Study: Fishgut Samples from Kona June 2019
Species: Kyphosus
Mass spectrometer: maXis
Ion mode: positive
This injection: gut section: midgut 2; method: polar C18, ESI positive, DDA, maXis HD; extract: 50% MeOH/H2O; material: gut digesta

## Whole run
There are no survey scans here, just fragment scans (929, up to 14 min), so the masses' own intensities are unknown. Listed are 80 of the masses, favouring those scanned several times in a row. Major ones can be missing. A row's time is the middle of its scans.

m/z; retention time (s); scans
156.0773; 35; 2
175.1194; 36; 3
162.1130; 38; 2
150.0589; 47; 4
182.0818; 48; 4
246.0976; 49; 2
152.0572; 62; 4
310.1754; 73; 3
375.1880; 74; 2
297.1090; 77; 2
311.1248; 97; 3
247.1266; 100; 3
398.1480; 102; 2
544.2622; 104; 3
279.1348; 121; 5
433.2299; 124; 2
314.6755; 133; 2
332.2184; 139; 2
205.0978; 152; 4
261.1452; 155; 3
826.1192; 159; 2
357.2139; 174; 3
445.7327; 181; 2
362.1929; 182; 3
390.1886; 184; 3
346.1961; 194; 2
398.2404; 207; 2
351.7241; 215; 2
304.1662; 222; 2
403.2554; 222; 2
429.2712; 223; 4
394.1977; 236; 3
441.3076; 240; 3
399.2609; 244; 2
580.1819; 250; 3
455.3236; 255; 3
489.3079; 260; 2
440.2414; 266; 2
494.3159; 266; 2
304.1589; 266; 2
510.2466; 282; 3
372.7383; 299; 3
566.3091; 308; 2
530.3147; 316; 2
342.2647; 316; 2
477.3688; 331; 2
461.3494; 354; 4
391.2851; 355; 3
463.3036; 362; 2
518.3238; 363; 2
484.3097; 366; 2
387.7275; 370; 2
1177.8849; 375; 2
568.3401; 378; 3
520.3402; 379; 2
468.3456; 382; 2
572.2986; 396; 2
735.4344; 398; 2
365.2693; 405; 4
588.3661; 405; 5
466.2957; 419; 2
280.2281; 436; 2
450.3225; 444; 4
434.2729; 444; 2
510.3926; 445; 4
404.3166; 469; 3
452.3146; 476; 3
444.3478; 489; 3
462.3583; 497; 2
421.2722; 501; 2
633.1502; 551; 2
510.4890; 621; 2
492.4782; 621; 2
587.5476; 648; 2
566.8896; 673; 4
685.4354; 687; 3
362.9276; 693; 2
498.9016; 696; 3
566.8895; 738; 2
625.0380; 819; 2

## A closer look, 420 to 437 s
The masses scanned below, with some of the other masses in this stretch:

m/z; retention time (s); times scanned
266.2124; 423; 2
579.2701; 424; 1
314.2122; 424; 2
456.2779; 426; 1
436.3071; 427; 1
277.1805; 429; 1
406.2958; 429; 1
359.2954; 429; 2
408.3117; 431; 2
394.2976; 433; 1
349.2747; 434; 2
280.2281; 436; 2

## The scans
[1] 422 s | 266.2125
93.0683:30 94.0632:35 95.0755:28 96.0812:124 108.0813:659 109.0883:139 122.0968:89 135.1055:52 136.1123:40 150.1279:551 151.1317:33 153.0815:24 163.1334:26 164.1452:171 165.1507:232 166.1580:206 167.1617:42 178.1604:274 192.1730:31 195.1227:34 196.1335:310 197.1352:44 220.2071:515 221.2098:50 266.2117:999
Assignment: Assigned ions: 220.2071 C15H26N+, 196.1335 C11H18NO2+, 178.1604 C12H20N+, 150.1279 C10H16N+, 108.0813 C7H10N+, 96.0812 C6H10N+. Likely formula C16H27NO2 ([M+H]+, ion C16H28NO2+). (p = 0.96)

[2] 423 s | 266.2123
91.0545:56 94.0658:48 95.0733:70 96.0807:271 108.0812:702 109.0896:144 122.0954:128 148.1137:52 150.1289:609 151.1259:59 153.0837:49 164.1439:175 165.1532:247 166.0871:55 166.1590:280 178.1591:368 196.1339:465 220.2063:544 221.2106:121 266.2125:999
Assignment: Fragment formulas: 220.2063 C15H26N+, 196.1339 C11H18NO2+, 150.1289 C10H16N+, 108.0812 C7H10N+. Likely formula C16H27NO2 ([M+H]+, ion C16H28NO2+). (p = 0.96)

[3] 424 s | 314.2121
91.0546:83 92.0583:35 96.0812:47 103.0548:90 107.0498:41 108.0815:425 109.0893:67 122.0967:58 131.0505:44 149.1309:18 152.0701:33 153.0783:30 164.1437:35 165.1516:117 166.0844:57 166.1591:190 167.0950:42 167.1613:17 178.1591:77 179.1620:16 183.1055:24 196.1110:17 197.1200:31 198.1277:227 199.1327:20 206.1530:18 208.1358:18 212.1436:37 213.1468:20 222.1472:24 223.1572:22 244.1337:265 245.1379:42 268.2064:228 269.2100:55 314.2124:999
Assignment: Likely formula C20H27NO2 ([M+H]+, ion C20H28NO2+). (p = 0.75)

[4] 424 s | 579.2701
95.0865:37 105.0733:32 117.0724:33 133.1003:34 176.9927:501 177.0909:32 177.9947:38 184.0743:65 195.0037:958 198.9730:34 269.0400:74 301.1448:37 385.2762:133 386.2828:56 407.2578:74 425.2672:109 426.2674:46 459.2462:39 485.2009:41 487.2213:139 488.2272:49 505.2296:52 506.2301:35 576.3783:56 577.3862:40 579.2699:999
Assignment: Fragments: 487.2213 C25H37NaO6P+, 385.2762 C25H37O3+, 195.0037 C3H9NaO6P+, 176.9927 C3H7NaO5P+. Likely the lipid LPG 22:6 (C28H45O9P, [M+Na]+). (p = 0.72)

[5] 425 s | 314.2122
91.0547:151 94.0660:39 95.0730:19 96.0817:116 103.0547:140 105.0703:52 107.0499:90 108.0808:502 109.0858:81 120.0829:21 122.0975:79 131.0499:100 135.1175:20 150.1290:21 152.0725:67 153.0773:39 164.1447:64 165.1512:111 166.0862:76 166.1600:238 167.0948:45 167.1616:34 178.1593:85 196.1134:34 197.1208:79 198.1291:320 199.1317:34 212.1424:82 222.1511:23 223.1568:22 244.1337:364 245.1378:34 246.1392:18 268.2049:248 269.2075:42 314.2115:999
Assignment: Assigned product ions: 244.1337 C15H18NO2+, 198.1291 C14H16N+, 108.0808 C7H10N+. Likely formula C20H27NO2 ([M+H]+, ion C20H28NO2+). (p = 0.75)

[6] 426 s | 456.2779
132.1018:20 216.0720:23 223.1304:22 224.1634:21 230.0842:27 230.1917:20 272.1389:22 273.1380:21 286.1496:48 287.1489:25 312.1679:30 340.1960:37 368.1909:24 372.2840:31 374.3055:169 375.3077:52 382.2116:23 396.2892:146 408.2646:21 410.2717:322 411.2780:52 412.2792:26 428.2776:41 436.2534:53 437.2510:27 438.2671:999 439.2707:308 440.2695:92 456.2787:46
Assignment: Precursor loses H2O to 438.2671, CH2O2 to 410.2717.

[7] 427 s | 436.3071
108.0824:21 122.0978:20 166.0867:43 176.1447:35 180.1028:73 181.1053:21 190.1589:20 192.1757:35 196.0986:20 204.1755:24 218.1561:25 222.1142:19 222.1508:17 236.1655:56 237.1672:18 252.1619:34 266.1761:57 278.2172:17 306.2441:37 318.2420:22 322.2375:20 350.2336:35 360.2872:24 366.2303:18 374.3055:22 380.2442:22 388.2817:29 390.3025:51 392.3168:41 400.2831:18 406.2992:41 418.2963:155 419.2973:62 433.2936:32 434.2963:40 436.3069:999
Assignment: Fragments: 418.2963 C25H40NO4+, 266.1761 C15H24NO3+, 180.1028 C10H14NO2+. Ion formula C25H42NO5+; adduct and structure open. (p = 0.93)

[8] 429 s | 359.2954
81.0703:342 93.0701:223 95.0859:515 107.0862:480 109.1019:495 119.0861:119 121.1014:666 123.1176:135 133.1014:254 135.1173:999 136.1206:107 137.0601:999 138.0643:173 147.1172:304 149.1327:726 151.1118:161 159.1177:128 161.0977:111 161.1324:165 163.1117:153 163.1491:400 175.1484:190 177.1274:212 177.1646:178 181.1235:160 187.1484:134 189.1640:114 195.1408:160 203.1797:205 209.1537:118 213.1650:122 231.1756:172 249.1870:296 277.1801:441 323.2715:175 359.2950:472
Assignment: Peaks explained: 149.1327 C11H17+, 137.0601 C8H9O2+, 135.1173 C10H15+, 121.1014 C9H13+. Ion formula C24H39O2+; adduct and structure open. (p = 1.00) Class: Steroids and steroid derivatives.

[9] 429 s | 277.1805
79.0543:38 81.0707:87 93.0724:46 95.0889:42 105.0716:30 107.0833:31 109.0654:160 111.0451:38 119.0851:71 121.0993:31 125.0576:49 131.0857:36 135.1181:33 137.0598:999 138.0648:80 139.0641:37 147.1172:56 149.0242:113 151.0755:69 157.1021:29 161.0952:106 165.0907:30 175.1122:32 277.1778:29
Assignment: Assigned product ions: 137.0598 C8H9O2+, 109.0654 C7H9O+. Ion formula C17H25O3+; adduct and structure open. (p = 1.00)

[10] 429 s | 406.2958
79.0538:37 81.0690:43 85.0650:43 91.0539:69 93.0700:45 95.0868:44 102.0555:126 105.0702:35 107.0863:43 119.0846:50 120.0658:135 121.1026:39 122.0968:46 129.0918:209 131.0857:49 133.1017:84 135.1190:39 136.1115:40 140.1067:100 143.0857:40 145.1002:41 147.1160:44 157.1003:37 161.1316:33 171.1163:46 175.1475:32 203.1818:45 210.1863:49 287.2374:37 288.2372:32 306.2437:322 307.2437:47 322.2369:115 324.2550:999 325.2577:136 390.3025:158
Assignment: Fragments: 324.2550 C19H34NO3+, 306.2437 C19H32NO2+, 129.0918 C7H13O2+. Likely formula C24H39NO4 ([M+H]+, ion C24H40NO4+). (p = 0.82)

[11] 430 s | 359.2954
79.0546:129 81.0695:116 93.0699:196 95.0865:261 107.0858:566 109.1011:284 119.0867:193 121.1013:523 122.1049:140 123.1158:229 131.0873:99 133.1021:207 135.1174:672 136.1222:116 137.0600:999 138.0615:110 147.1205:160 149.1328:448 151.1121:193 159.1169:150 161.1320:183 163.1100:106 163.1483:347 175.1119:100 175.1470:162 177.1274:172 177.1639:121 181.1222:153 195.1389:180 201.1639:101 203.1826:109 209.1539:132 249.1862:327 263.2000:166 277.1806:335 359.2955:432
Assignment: Fragments: 137.0600 C8H9O2+, 135.1174 C10H15+, 107.0858 C8H11+. Ion formula C24H39O2+; adduct and structure open. (p = 1.00) Class: Steroids and steroid derivatives.

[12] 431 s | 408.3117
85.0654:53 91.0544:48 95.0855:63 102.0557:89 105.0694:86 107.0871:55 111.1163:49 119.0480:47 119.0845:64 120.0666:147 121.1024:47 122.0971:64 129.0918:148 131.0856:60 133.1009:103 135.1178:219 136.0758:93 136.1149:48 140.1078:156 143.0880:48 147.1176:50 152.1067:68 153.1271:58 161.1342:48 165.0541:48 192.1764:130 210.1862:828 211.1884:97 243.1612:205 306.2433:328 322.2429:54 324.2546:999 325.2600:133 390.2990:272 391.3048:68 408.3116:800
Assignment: Assigned product ions: 324.2546 C19H34NO3+, 306.2433 C19H32NO2+, 243.1612 C13H23O4+, 210.1862 C13H24NO+, 140.1078 C8H14NO+, 135.1178 C10H15+. Ion formula C24H42NO4+; adduct and structure open. (p = 0.99).
Possible structures for C24H41NO4 [M+H]+ (probability): C=CCCCCCCCC(=O)N(C(=C)CCCCCCC=C)C(C(=O)O)C(C)O (in silico) 11% | other 89%

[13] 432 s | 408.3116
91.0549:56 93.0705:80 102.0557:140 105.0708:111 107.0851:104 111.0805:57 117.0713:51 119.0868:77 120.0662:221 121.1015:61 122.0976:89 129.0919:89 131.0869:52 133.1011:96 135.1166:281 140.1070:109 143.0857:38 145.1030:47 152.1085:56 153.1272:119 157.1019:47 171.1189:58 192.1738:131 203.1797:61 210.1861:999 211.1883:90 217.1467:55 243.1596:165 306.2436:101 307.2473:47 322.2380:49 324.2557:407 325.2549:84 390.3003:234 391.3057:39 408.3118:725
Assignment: Assigned ions: 390.3003 C24H40NO3+, 324.2557 C19H34NO3+, 210.1861 C13H24NO+, 135.1166 C10H15+. Ion formula C24H42NO4+; adduct and structure open. (p = 0.99)

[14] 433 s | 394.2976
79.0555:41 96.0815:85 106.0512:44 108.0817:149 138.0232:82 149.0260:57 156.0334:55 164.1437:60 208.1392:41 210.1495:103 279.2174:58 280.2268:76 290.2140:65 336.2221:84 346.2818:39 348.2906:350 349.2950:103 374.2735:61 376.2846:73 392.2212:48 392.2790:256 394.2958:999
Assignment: Formula candidates: C23H40NO4+, score 0.89. Top candidate: [M+H]+ of C23H39NO4. Under C23H40NO4+: fragment formulas: 348.2906 C22H38NO2+, 210.1495 C12H20NO2+, 108.0817 C7H10N+, 96.0815 C6H10N+.

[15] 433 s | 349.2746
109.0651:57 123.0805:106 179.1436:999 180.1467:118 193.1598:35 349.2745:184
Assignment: Assigned ions: 179.1436 C12H19O+, 123.0805 C8H11O+, 109.0651 C7H9O+. Ion formula C22H37O3+; adduct and structure open. (p = 1.00)

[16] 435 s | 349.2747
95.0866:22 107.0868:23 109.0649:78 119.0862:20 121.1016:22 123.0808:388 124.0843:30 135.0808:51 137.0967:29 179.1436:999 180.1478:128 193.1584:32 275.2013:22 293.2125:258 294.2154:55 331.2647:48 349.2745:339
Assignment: Peaks explained: 179.1436 C12H19O+, 123.0808 C8H11O+. Ion formula C22H37O3+; adduct and structure open. (p = 1.00)

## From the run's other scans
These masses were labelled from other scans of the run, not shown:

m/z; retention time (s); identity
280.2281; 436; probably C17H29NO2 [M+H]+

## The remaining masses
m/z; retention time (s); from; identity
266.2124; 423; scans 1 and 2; probably C16H27NO2 [M+H]+
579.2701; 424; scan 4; likely LPG 22:6, C28H45O9P [M+Na]+
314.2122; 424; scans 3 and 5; probably C20H27NO2 [M+H]+
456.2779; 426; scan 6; unknown
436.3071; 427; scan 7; C25H42NO5+
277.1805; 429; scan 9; C17H25O3+
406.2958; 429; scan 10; probably C24H39NO4 [M+H]+
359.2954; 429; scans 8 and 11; C24H39O2+
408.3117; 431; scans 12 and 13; C24H42NO4+
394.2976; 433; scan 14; unknown
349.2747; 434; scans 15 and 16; C22H37O3+